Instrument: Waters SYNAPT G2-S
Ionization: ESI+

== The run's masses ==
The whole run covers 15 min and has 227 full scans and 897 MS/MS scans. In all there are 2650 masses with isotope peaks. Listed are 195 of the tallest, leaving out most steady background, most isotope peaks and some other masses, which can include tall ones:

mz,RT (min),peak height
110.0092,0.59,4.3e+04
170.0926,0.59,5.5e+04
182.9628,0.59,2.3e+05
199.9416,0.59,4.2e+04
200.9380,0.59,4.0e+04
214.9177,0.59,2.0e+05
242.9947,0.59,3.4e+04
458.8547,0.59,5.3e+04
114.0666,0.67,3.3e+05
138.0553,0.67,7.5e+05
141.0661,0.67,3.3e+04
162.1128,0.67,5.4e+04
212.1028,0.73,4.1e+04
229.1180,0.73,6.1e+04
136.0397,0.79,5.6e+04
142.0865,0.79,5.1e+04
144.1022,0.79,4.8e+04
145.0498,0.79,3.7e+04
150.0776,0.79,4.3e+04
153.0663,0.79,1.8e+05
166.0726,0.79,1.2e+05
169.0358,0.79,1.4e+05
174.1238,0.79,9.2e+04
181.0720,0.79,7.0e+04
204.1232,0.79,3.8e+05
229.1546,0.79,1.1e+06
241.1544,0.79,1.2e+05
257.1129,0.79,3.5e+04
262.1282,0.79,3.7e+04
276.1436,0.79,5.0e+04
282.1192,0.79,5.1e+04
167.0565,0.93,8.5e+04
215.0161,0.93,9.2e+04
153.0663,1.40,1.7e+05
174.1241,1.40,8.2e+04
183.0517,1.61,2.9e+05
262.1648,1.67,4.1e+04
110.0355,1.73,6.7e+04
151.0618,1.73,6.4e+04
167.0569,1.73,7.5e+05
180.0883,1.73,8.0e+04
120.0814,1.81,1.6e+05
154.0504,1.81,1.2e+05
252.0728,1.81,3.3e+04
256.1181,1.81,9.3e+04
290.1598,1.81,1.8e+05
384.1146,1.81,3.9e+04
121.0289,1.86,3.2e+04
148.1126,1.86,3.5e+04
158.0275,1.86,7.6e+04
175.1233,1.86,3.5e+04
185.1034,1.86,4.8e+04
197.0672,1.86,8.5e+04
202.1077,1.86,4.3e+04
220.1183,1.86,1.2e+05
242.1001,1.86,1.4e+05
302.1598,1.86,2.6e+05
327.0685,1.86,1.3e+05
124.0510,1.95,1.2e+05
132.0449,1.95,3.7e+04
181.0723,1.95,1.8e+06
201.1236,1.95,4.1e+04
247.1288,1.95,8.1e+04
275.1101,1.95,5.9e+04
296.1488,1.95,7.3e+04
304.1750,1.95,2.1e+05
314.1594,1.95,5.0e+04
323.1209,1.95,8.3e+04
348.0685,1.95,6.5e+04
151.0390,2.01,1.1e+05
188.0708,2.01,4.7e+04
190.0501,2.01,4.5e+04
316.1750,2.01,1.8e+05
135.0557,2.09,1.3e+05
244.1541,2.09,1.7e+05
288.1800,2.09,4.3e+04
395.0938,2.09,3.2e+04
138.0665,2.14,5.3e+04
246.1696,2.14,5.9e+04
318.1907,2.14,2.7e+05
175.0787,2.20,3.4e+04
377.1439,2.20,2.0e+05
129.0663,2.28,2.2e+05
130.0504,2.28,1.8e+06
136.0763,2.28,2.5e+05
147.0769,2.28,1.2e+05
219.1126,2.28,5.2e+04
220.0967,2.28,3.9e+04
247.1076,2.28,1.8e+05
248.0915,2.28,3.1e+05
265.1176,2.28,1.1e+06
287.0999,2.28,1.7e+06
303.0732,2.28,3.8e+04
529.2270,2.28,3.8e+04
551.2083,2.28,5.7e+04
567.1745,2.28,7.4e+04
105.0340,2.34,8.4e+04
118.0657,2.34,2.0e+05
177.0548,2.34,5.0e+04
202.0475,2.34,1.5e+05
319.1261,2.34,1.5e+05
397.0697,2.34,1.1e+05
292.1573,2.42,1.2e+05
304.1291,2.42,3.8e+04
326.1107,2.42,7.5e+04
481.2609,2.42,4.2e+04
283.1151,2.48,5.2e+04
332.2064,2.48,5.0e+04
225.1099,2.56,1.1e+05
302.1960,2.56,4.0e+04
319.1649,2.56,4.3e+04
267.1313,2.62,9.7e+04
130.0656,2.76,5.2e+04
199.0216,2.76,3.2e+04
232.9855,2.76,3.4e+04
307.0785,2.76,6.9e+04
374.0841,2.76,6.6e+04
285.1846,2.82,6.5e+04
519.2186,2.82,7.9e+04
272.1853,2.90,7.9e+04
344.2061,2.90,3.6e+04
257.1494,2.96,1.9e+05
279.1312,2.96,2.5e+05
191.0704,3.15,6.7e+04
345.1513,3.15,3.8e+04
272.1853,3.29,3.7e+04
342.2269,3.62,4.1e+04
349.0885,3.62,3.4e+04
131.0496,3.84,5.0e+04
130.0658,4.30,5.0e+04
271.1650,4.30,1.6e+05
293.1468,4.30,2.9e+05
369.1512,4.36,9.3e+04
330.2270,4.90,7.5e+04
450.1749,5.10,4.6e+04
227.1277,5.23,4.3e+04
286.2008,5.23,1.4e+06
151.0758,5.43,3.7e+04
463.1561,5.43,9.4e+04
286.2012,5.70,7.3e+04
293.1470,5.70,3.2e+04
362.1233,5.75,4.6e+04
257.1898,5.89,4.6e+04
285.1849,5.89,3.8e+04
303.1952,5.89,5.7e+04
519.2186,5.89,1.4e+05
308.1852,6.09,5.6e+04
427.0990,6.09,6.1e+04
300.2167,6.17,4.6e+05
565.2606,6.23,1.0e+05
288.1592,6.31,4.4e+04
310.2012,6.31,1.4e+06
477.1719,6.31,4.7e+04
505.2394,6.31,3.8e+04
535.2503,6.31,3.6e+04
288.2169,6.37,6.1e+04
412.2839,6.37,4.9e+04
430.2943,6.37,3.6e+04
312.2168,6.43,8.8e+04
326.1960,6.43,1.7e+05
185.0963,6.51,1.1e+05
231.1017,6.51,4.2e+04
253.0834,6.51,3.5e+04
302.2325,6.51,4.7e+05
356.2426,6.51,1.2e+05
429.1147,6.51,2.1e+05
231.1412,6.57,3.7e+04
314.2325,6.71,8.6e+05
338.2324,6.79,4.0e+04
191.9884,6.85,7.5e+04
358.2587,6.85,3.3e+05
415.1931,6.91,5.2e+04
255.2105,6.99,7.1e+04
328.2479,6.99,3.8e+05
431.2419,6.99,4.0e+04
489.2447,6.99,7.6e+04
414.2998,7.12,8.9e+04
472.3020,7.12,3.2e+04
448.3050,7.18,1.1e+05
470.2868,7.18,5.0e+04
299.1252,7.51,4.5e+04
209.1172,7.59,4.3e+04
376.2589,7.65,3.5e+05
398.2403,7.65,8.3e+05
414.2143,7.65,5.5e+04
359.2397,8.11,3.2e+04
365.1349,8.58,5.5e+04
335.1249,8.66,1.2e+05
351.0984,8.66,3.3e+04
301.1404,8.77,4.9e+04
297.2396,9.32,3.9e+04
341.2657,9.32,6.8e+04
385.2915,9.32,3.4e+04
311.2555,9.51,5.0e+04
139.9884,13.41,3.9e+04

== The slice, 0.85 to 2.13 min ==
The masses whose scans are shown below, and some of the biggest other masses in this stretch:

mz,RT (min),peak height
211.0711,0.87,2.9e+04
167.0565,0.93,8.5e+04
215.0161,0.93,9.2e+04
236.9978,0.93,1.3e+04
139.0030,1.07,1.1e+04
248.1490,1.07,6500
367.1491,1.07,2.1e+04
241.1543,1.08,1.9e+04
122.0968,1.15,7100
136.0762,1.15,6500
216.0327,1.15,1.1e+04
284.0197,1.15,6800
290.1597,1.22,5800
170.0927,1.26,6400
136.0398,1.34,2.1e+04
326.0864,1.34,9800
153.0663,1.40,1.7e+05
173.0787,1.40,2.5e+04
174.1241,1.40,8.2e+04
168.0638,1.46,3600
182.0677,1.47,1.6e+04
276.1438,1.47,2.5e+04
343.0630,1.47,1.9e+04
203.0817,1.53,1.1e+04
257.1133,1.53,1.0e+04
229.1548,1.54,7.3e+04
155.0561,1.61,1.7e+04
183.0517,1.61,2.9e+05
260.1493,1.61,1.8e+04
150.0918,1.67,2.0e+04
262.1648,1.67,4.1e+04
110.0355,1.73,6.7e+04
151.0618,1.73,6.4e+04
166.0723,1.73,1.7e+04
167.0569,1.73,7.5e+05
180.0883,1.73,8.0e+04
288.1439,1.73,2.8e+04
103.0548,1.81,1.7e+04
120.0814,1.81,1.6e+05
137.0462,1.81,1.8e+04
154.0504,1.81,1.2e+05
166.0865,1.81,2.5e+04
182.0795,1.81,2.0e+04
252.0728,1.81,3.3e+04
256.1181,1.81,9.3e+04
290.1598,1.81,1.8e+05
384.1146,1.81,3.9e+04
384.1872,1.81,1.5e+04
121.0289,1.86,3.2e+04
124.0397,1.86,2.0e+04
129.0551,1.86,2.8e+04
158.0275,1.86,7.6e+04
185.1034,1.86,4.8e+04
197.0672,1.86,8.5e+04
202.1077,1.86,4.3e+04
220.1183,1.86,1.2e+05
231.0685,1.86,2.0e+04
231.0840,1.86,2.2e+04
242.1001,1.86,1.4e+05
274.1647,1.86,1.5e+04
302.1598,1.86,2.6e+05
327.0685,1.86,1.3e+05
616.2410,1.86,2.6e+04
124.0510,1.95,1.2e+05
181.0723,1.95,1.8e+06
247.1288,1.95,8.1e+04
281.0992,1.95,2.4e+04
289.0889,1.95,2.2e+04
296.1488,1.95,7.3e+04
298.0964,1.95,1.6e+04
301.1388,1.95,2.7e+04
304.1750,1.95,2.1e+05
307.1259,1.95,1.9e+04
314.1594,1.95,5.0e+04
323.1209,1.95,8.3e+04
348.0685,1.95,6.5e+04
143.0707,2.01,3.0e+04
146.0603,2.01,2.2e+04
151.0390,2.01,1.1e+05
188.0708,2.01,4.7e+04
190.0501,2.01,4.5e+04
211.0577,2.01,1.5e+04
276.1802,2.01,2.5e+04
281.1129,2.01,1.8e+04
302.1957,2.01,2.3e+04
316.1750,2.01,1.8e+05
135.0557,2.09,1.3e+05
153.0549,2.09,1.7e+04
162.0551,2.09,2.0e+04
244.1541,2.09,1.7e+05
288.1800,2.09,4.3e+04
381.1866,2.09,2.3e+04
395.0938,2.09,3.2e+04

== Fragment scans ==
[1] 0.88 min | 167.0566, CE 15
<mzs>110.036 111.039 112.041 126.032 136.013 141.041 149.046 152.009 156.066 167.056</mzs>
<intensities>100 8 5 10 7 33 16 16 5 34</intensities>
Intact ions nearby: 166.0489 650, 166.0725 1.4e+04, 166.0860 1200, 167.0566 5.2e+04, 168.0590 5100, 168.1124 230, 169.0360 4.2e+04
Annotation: [M+H]+ of C6H6N4O2; best candidate, uncertain: 1-Methylxanthine, Cn1c(=O)[nH]c2nc[nH]c2c1=O. Likely class: Imidazopyrimidines.
Structure candidates for C6H6N4O2 [M+H]+, most likely first:
1-Methylxanthine, Cn1c(=O)[nH]c2nc[nH]c2c1=O 0.63
3-imino-5-methylpyrrolo[3,4-c]pyrazole-4,6-diol, Cn1c(O)c2c(c1O)C(=N)N=N2 0.05
none of these 0.32
Peaks:
m/z 167.056 C6H7N4O2+ precursor
m/z 149.046 C6H5N4O+ (loss of H2O)
m/z 141.041 C4H5N4O2+ (loss of C2H2)
m/z 110.036 C4H4N3O+ (loss of C2H3NO)

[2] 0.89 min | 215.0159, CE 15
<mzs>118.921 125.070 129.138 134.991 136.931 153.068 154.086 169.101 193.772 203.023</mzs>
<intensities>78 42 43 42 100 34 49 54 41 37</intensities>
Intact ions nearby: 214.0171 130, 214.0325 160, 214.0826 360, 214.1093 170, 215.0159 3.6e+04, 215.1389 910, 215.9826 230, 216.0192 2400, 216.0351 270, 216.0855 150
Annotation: No confident match or formula.

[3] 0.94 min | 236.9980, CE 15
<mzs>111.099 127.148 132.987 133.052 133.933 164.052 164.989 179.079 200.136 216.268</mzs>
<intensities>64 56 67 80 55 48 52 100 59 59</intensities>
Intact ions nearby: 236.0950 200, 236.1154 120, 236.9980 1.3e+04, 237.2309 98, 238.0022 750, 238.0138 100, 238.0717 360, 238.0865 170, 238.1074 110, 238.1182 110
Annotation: No confident match or formula.

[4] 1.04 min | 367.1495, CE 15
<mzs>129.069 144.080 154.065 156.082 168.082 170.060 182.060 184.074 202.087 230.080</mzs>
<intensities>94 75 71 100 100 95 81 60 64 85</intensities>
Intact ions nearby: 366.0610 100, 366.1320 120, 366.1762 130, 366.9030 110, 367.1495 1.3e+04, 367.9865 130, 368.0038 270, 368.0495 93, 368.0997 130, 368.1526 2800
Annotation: Candidate ion formulas, none certain: C17H23N2O7+ 0.35. By mass alone: 156.082 C11H10N+.

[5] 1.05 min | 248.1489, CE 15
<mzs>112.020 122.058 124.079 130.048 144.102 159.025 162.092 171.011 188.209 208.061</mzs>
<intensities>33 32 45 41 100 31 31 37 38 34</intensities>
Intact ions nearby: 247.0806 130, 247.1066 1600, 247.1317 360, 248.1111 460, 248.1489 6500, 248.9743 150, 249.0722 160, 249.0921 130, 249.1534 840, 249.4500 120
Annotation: Ion formula probably C11H22NO5+. The call may need more than this one scan. Much of the strong signal is not assigned to this ion.

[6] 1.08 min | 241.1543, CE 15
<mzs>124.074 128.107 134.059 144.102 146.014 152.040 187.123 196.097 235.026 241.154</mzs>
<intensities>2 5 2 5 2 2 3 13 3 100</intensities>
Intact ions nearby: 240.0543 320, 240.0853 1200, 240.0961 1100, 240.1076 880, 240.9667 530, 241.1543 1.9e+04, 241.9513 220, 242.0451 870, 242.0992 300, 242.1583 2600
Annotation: Ion formula probably C12H21N2O3+.
Peaks:
m/z 241.154 C12H21N2O3+ precursor
m/z 196.097 C10H14NO3+ (loss of C2H7N)
m/z 187.123 C12H15N2+ (loss of 3 H2O)
m/z 144.102 C7H14NO2+ (loss of C5H7NO)
m/z 128.107 C7H14NO+

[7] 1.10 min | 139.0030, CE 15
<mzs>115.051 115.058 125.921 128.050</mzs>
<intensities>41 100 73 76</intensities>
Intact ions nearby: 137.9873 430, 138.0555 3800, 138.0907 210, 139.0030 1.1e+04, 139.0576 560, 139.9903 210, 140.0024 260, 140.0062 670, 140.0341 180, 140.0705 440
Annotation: Ion formula probably C6H3O4+. Another ion of the same compound would help confirm this. Much of the strong signal is not assigned to this ion.

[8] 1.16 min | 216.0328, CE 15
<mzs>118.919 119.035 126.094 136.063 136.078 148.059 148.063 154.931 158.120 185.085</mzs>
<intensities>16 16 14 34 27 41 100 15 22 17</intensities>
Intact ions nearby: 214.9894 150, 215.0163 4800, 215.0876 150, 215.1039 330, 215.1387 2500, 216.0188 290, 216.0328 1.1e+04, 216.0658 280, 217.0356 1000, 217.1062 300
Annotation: Ion formula probably C8H10NO4S+. Possibly formed in the source. Much of the strong signal is not assigned to this ion.

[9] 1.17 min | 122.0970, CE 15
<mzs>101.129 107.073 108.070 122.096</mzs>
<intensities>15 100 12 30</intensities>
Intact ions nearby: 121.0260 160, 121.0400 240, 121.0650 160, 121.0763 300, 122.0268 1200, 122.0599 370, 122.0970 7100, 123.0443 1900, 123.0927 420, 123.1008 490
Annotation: [M+H]+ of C8H11N; best candidate, uncertain: N,N-Dimethylaniline, CN(C)c1ccccc1.
Structure candidates for C8H11N [M+H]+, most likely first:
N,N-Dimethylaniline, CN(C)c1ccccc1 0.51
2,4,6-Trimethylpyridine, Cc1cc(C)nc(C)c1 0.07
none of these 0.42

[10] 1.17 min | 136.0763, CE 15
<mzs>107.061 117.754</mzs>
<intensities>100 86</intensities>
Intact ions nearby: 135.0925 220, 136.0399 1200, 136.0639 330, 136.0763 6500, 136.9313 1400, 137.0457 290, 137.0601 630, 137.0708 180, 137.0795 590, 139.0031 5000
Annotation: Ion formula probably C8H10NO+. A better scan would help confirm this. Much of the strong signal is not assigned to this ion.

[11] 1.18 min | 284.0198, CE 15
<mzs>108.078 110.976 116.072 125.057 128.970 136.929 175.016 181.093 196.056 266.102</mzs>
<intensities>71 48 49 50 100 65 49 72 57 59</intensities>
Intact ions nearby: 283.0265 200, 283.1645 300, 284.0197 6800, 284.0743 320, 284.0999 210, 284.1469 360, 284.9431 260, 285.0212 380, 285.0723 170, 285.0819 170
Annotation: Ion formula probably C9H11NNaO6S+. Another ion of the same compound would help confirm this.

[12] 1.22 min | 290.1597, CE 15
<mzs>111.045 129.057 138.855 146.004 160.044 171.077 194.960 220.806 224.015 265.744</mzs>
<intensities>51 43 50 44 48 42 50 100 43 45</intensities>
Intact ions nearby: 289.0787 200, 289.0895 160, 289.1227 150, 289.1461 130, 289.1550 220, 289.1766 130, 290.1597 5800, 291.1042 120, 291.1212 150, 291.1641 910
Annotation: Unknown.

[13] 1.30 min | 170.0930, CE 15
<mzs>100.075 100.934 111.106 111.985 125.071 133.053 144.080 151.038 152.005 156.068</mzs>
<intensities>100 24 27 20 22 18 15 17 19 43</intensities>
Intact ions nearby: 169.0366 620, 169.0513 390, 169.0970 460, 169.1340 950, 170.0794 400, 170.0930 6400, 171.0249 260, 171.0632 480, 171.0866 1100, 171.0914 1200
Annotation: Ion formula C7H12N3O2+; adduct and structure open. A better scan would help confirm this. Much of the strong signal is not assigned to this ion.

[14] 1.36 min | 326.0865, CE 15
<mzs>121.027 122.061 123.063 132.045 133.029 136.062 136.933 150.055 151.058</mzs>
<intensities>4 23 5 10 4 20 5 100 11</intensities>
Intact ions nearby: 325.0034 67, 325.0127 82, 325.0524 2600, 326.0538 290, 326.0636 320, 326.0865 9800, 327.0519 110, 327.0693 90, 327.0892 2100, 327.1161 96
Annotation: Likely formula C14H15NO8 ([M+H]+, ion C14H16NO8+). Likely class: Organooxygen compounds.
Peaks:
m/z 150.055 C8H8NO2+
m/z 133.029 C8H5O2+
m/z 132.045 C8H6NO+
m/z 122.061 C7H8NO+
m/z 121.027 C7H5O2+

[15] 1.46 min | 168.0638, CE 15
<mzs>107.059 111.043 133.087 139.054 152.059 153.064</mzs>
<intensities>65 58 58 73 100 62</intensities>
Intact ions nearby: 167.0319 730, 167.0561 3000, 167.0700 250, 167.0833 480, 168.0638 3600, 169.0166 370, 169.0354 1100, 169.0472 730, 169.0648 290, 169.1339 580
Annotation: Ion formula probably C8H10NO3+. Another ion of the same compound would help confirm this. Much of the strong signal is not assigned to this ion.

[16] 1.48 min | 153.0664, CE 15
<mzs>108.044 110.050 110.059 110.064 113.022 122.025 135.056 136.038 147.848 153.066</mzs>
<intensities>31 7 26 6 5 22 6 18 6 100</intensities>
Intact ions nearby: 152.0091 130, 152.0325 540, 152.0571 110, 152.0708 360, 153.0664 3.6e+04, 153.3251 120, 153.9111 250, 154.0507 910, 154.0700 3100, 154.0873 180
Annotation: Likely formula C7H8N2O2 ([M+H]+, ion C7H9N2O2+).
Structure candidates for C7H8N2O2 [M+H]+, most likely first:
N1-Methyl-2-pyridone-5-carboxamide, Cn1cc(C(N)=O)ccc1=O 0.34
NC(=O)C1=CC=CC1=C(N)O 0.06
none of these 0.60
Peaks:
m/z 153.066 C7H9N2O2+ precursor
m/z 135.056 C7H7N2O+ (loss of H2O)
m/z 122.025 C6H4NO2+ (loss of CH5N)
m/z 110.059 C6H8NO+ (loss of HNCO)
m/z 108.044 C6H6NO+ (loss of CH3NO)

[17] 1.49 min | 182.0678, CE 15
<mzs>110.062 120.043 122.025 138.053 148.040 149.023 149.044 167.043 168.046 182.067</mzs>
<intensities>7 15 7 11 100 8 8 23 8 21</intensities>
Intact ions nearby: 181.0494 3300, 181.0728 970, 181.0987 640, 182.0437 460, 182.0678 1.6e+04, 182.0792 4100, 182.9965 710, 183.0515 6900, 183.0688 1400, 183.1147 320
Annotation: Ion formula C6H8N5O2+; adduct and structure open. A better scan would help confirm this. Much of the strong signal is not assigned to this ion.

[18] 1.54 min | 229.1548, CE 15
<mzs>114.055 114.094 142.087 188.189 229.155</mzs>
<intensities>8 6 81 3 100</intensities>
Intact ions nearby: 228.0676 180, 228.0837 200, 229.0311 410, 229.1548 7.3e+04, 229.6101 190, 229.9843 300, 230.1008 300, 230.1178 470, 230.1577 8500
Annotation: [M+H]+ of C11H20N2O3; best candidate, uncertain: Tmap, CC(C(=O)N1CCCC1C(=O)[O-])[N+](C)(C)C. A better scan would help confirm this.
Structure candidates for C11H20N2O3 [M+H]+, most likely first:
Tmap, CC(C(=O)N1CCCC1C(=O)[O-])[N+](C)(C)C 0.67
none of these 0.33
Peaks:
m/z 229.155 C11H21N2O3+ precursor
m/z 142.087 C7H12NO2+ (loss of C4H9NO)
m/z 114.055 C5H8NO2+

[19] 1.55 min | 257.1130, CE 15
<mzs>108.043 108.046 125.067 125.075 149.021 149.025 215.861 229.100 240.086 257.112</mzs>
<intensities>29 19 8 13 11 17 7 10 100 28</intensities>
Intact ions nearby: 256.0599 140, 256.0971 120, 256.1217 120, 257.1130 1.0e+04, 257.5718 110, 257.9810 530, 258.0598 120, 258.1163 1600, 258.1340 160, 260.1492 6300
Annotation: Ion formula probably C11H17N2O5+. A better scan would help confirm this.
Structure candidates for C11H16N2O5 [M+H]+, most likely first:
1-(beta-Ribofuranosyl)-1,4-dihydronicotinamide, NC(=O)C1=CN(C2OC(CO)C(O)C2O)C=CC1 0.27
NC(=O)C1=CN(C2OC(CO)C(O)C2O)CC=C1 0.04
NC(=O)C1=CC=CN(C2OC(CO)C(O)C2O)C1 0.03
none of these 0.66
Peaks:
m/z 257.112 C11H17N2O5+ precursor
m/z 240.086 C11H14NO5+ (loss of NH3)
m/z 149.025 C8H5O3+

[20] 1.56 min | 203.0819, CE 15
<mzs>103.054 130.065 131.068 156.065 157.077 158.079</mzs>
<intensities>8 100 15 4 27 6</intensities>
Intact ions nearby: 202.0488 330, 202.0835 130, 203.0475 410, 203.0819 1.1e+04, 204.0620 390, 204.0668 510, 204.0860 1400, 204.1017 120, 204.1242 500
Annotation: Likely formula C11H10N2O2 ([M+H]+, ion C11H11N2O2+). A better scan would help confirm this.
Peaks:
m/z 157.077 C10H9N2+ (loss of CH2O2)
m/z 130.065 C9H8N+ (loss of C2H3NO2)
m/z 103.054 C8H7+

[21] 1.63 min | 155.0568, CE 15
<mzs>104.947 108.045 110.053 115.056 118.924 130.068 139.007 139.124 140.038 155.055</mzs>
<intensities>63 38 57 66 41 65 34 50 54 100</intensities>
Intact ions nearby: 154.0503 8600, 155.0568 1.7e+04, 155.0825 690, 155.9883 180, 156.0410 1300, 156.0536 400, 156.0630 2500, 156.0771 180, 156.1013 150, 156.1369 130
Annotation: Ion formula probably C5H7N4O2+. Possibly formed in the source. Much of the strong signal is not assigned to this ion.

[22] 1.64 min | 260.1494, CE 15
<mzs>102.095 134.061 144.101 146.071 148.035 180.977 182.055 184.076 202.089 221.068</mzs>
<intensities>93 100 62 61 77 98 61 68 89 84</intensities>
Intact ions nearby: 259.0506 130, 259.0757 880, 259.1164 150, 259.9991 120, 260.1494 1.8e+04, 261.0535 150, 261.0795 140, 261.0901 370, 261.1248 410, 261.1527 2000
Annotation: Not annotated.

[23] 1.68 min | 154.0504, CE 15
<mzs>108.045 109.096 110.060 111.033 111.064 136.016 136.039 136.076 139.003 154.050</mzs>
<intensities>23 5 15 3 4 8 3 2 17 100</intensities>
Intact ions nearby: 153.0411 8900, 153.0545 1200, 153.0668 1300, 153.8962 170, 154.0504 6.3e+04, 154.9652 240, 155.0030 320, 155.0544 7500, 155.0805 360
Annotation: Tentatively 1-Methyl-6-oxo-1,6-dihydropyridine-3-carboxylic acid, Cn1cc(C(=O)O)ccc1=O or a related isomer (C7H7NO3, [M+H]+). Likely class: Pyridines and derivatives. A better scan would help confirm this.
Structure candidates for C7H7NO3 [M+H]+, most likely first:
1-Methyl-6-oxo-1,6-dihydropyridine-3-carboxylic acid, Cn1cc(C(=O)O)ccc1=O 0.44
none of these 0.56
Peaks:
m/z 154.050 C7H8NO3+ precursor
m/z 136.039 C7H6NO2+ (loss of H2O)
m/z 110.060 C6H8NO+ (loss of CO2)
m/z 108.045 C6H6NO+ (loss of CH2O2)

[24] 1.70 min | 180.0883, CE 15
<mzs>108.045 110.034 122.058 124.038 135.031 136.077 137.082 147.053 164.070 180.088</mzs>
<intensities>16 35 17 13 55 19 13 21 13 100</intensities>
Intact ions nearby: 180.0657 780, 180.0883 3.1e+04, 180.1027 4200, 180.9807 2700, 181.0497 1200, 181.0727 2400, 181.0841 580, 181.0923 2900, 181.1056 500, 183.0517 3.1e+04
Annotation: Likely formula C7H9N5O ([M+H]+, ion C7H10N5O+). A better scan would help confirm this.
Structure candidates for C7H9N5O [M+H]+, most likely first:
CN(C)c1nc2nc[nH]c2c(=O)[nH]1 0.23
8-(dimethylamino)-3,7-dihydropurin-2-one, CN(C)c1nc2[nH]c(=O)ncc2[nH]1 0.03
none of these 0.74
Peaks:
m/z 180.088 C7H10N5O+ precursor
m/z 137.082 C6H9N4+ (loss of HNCO)
m/z 135.031 C5H3N4O+ (loss of C2H7N)
m/z 110.034 C4H4N3O+ (loss of C3H6N2)

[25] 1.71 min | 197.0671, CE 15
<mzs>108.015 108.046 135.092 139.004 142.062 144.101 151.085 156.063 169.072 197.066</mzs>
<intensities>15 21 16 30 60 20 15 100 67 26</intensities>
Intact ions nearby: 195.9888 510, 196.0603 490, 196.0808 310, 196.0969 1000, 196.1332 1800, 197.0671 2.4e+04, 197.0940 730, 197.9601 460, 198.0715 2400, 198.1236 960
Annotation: [M+H]+ of C7H8N4O3; best candidate, uncertain: 1,3-dimethyluric acid, Cn1c(=O)c2[nH]c(=O)[nH]c2n(C)c1=O. A better scan would help confirm this.
Structure candidates for C7H8N4O3 [M+H]+, most likely first:
1,3-dimethyluric acid, Cn1c(=O)c2[nH]c(=O)[nH]c2n(C)c1=O 0.53
1,9-dimethyluric acid, Cn1c(=O)[nH]c2c([nH]c(=O)n2C)c1=O 0.09
1,7-dimethyluric acid, Cn1c(=O)[nH]c2[nH]c(=O)n(C)c2c1=O 0.03
none of these 0.35
Peaks:
m/z 197.066 C7H9N4O3+ precursor
m/z 169.072 C6H9N4O2+ (loss of CO)
m/z 142.062 C5H8N3O2+ (loss of C2HNO)

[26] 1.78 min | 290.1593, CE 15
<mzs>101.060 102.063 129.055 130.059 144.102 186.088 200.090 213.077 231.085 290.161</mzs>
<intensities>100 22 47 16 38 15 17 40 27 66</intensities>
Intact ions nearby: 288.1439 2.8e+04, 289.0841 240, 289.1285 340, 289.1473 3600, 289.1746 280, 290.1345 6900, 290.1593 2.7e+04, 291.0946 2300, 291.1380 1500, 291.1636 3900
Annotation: Ion formula probably C13H24NO6+. A better scan would help confirm this.
Peaks:
m/z 290.161 C13H24NO6+ precursor
m/z 231.085 C10H15O6+ (loss of C3H9N)
m/z 213.077 C10H13O5+
m/z 200.090 C9H14NO4+ (loss of C4H10O2)
m/z 144.102 C7H14NO2+
m/z 129.055 C6H9O3+
m/z 101.060 C5H9O2+

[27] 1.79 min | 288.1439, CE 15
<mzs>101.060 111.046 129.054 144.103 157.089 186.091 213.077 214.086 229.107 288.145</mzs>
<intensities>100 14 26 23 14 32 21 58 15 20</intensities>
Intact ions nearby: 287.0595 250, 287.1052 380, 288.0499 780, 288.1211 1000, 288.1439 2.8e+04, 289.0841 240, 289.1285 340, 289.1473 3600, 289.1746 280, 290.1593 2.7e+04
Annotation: Candidate ion formulas, none certain: C13H22NO6+ 0.68. If C13H22NO6+: fragment formulas: 229.107 C11H17O5+, 213.077 C10H13O5+, 186.091 C12H12NO+, 144.103 C7H14NO2+, 129.054 C6H9O3+, 101.060 C5H9O2+.

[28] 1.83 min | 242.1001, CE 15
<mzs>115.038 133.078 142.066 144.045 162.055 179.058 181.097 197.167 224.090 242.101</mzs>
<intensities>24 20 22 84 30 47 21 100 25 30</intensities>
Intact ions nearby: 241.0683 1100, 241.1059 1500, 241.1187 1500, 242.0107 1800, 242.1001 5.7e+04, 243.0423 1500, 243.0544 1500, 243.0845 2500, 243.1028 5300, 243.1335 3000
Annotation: Ion formula C9H17NNaO5+; adduct and structure open. Another ion of the same compound would help confirm this.

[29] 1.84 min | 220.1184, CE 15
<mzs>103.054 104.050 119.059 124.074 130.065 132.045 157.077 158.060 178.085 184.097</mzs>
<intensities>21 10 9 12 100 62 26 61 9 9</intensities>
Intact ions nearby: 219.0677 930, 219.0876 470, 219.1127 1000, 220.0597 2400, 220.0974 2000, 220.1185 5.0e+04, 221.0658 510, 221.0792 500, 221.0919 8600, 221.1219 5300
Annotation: [M+H]+ of C9H17NO5, probably pantothenic acid, CC(C)(CO)C(O)C(=O)NCCC(=O)O.
Structure candidates for C9H17NO5 [M+H]+, most likely first:
pantothenic acid, CC(C)(CO)C(O)C(=O)NCCC(=O)O 0.77
3-[(2,4-dihydroxy-4-methylpentanoyl)amino]propanoic acid, CC(C)(O)CC(O)C(=O)NCCC(=O)O 0.03
none of these 0.20
Peaks:
m/z 184.097 C9H14NO3+ (loss of 2 H2O)
m/z 132.045 C8H6NO+
m/z 130.065 C9H8N+
m/z 104.050 C7H6N+
m/z 103.054 C8H7+

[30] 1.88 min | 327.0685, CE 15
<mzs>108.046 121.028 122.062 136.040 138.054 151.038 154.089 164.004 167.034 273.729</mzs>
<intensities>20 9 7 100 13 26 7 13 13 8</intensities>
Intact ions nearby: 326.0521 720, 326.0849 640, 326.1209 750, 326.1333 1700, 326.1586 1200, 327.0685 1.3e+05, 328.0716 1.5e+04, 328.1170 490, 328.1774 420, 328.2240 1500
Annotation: Ion formula probably C12H16NaO9+. The call may need more than this one scan. Much of the strong signal is not assigned to this ion.

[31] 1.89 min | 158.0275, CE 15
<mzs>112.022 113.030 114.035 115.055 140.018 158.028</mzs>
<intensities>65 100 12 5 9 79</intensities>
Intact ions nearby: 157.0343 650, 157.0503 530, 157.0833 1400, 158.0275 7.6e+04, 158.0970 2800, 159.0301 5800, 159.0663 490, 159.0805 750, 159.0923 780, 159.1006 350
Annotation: Likely formula C6H7NO2S ([M+H]+, ion C6H8NO2S+). A better scan would help confirm this.
Structure candidates for C6H7NO2S [M+H]+, most likely first:
Cc1ncsc1CC(=O)O 0.16
none of these 0.84
Peaks:
m/z 158.028 C6H8NO2S+ precursor
m/z 140.018 C6H6NOS+ (loss of H2O)
m/z 112.022 C5H6NS+ (loss of CH2O2)

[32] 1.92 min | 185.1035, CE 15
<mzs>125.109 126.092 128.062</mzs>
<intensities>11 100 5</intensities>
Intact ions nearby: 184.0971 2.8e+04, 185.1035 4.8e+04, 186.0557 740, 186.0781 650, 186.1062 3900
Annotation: Ion formula probably C7H13N4O2+. A better scan would help confirm this.

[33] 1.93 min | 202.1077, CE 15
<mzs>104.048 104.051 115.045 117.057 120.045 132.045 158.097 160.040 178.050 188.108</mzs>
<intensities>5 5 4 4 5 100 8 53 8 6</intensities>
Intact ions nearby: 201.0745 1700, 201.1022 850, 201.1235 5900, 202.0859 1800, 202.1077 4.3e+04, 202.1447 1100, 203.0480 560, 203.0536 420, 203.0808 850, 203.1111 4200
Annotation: Appears at about the same time as scan 29, and together they fit one molecule, C9H17NO5, as [M+H]+ there and [M+H-H2O]+ here. That would make the ion C9H16NO4+.
Peaks:
m/z 132.045 C8H6NO+
m/z 120.045 C7H6NO+

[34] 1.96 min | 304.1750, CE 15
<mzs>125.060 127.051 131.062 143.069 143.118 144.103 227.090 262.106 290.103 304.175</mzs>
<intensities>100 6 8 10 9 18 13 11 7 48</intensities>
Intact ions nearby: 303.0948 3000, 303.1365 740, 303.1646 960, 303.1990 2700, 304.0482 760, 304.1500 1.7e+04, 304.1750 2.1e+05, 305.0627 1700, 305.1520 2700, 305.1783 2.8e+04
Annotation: Likely formula C14H25NO6 ([M+H]+, ion C14H26NO6+).
Peaks:
m/z 304.175 C14H26NO6+ precursor
m/z 227.090 C11H15O5+
m/z 144.103 C7H14NO2+
m/z 143.069 C7H11O3+
m/z 125.060 C7H9O2+

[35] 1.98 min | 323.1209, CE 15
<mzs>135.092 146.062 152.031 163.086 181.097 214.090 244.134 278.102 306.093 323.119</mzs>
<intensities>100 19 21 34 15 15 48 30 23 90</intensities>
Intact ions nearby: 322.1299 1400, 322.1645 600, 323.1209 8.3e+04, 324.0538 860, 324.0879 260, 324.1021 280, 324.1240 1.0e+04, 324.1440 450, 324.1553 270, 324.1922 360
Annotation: Ion formula probably C13H20N2NaO6+. The call may need more than this one scan.
Peaks:
m/z 323.119 C13H20N2NaO6+ precursor
m/z 306.093 C13H17NNaO6+ (loss of NH3)
m/z 278.102 C12H17NNaO5+ (loss of CH3NO)
m/z 181.097 C9H13N2O2+
m/z 163.086 C9H11N2O+
m/z 152.031 C5H7NNaO3+
m/z 135.092 C8H11N2+

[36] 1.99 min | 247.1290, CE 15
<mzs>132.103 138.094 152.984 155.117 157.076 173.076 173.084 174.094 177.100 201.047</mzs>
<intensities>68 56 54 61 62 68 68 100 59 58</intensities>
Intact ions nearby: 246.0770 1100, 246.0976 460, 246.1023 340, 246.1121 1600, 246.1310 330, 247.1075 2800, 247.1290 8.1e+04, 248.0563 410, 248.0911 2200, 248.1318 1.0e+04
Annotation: Ion formula probably C10H19N2O5+. A better scan would help confirm this. Much of the strong signal is not assigned to this ion.

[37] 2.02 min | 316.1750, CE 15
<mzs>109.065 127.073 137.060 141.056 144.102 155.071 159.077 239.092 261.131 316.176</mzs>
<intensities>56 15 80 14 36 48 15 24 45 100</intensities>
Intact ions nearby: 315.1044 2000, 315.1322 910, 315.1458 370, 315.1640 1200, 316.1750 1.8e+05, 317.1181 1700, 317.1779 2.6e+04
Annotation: Tentatively the lipid CAR 8:2;O2 (C15H25NO6, [M+H]+).
Peaks:
m/z 316.176 C15H26NO6+ precursor
m/z 261.131 C12H21O6+ (loss of C3H5N)
m/z 239.092 C12H15O5+
m/z 155.071 C8H11O3+
m/z 144.102 C7H14NO2+
m/z 141.056 C7H9O3+
m/z 137.060 C8H9O2+
m/z 109.065 C7H9O+

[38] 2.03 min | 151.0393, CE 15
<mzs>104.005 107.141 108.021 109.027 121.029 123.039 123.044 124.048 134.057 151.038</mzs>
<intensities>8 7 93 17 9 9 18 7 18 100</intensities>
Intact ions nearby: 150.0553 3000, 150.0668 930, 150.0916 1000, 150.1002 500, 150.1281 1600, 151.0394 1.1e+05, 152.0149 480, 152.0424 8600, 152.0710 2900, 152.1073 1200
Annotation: Ion formula probably C8H7O3+.
Structure candidates for C8H6O3 [M+H]+, most likely first:
4-ethynyl-2,5-dihydroxycyclohexa-2,4-dien-1-one, C#CC1=C(O)CC(=O)C(O)=C1 0.17
2-acetyl-4-methyl-3-oxabicyclo[3.1.0]hexa-1,4-dien-6-one, CC(=O)c1oc(C)c2c(=O)c12 0.13
4-oxatricyclo[5.1.1.02,6]non-1(8)-ene-3,5-dione, O=C1OC(=O)C2C3C=C(C3)C12 0.10
none of these 0.60
Peaks:
m/z 151.038 C8H7O3+ precursor
m/z 123.044 C7H7O2+ (loss of CO)
m/z 121.029 C7H5O2+ (loss of CH2O)

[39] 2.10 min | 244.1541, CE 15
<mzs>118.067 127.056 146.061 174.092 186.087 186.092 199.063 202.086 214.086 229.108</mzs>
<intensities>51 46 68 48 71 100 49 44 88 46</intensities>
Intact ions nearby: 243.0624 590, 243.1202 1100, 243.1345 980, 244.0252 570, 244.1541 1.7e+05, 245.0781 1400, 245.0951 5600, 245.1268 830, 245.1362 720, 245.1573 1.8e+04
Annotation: Ion formula probably C12H22NO4+. A better scan would help confirm this. Much of the strong signal is not assigned to this ion.

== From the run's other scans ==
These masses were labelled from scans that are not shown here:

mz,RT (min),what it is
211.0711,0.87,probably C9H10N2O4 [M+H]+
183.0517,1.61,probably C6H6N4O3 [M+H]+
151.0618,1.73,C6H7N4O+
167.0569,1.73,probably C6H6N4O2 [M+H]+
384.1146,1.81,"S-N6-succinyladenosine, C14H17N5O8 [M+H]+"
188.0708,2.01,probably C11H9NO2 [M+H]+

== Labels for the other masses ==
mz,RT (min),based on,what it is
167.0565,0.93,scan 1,"tentatively 1-Methylxanthine, C6H6N4O2 [M+H]+"
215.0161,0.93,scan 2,no label
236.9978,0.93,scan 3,no label
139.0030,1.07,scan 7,tentatively C6H3O4+ (the spectrum may be mixed)
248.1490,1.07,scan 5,tentatively C11H22NO5+ (the spectrum may be mixed)
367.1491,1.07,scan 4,no label
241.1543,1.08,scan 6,tentatively C12H21N2O3+
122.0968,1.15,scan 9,"tentatively N,N-Dimethylaniline, C8H11N [M+H]+, usually a lab contaminant"
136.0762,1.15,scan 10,tentatively C8H10NO+ (the spectrum may be mixed)
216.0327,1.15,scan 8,tentatively C8H10NO4S+ (the spectrum may be mixed)
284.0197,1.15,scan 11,tentatively C9H11NNaO6S+
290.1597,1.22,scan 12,no label
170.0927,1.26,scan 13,probably C7H12N3O2+ (the spectrum may be mixed)
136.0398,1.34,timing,probably [M+H-NH3]+ of the molecule that gives 153.0663 (C7H8N2O2)
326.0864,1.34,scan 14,probably C14H15NO8 [M+H]+
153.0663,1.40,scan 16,probably C7H8N2O2 [M+H]+
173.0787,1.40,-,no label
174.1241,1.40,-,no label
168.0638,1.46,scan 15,tentatively C8H10NO3+ (the spectrum may be mixed)
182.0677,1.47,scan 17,probably C6H8N5O2+ (the spectrum may be mixed)
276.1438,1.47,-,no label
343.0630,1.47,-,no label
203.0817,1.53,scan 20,probably C11H10N2O2 [M+H]+
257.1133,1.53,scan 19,tentatively C11H17N2O5+
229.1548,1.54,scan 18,"tentatively Tmap, C11H20N2O3 [M+H]+"
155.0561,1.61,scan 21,tentatively C5H7N4O2+ (the spectrum may be mixed)
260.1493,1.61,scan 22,no label
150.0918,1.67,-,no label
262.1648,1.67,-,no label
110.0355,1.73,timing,probably an in-source fragment of the molecule that gives 180.0883 (C7H9N5O)
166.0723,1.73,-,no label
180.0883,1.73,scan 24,probably C7H9N5O [M+H]+
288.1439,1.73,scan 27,no label
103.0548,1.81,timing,probably an in-source fragment of the molecule that gives 220.1183 (likely pantothenic acid)
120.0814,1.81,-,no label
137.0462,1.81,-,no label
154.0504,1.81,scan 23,"tentatively 1-Methyl-6-oxo-1,6-dihydropyridine-3-carboxylic acid or an isomer, C7H7NO3 [M+H]+"
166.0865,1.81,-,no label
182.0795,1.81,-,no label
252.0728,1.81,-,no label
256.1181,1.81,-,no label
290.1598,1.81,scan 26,tentatively C13H24NO6+
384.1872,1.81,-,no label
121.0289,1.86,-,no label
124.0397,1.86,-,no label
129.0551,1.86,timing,probably an in-source fragment of the molecule that gives 290.1598 (tentatively C13H24NO6+)
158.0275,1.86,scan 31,probably C6H7NO2S [M+H]+
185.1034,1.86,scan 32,tentatively C7H13N4O2+
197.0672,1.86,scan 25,"tentatively 1,3-dimethyluric acid, C7H8N4O3 [M+H]+"
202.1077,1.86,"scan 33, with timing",probably [M+H-H2O]+ of the molecule that gives 220.1183 (likely pantothenic acid)
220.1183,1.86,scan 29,"likely pantothenic acid, C9H17NO5 [M+H]+"
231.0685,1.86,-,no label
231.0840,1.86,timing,probably an in-source fragment of the molecule that gives 290.1598 (tentatively C13H24NO6+)
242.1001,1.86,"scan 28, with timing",probably [M+Na]+ of the molecule that gives 220.1183 (likely pantothenic acid)
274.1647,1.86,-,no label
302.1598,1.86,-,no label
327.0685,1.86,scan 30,tentatively C12H16NaO9+ (the spectrum may be mixed)
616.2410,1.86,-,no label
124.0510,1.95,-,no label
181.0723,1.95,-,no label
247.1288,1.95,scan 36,tentatively C10H19N2O5+ (the spectrum may be mixed)
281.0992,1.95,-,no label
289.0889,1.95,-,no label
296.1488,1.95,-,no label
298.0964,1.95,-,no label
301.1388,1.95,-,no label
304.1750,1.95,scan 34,probably C14H25NO6 [M+H]+
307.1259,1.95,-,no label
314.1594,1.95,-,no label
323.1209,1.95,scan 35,tentatively C13H20N2NaO6+
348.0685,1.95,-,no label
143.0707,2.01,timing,probably an in-source fragment of the molecule that gives 304.1750 (C14H25NO6)
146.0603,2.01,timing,probably an in-source fragment of the molecule that gives 244.1541 (tentatively C12H22NO4+)
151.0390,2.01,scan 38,tentatively C8H7O3+
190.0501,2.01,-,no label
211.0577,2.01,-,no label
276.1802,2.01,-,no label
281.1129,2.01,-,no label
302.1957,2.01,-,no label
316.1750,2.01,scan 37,"tentatively CAR 8:2;O2, C15H25NO6 [M+H]+"
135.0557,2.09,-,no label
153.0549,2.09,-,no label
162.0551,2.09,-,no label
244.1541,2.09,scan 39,tentatively C12H22NO4+ (the spectrum may be mixed)
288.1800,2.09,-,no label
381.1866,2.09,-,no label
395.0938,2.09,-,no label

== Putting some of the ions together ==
- At 1.40 min, 2 masses probably come from one molecule, C7H8N2O2: 153.0663 [M+H]+ and 136.0398 [M+H-NH3]+.
- At 1.73 min, 2 masses probably come from one molecule, C7H9N5O: 180.0883 [M+H]+ and 110.0355 fragment.
- At 1.86 min, 4 masses probably come from one molecule, likely pantothenic acid (C9H17NO5): 220.1183 [M+H]+, 242.1001 [M+Na]+, 202.1077 [M+H-H2O]+ and 103.0548 fragment.
- At 1.95 min, 2 masses probably come from one molecule, C14H25NO6: 304.1750 [M+H]+ and 143.0707 fragment.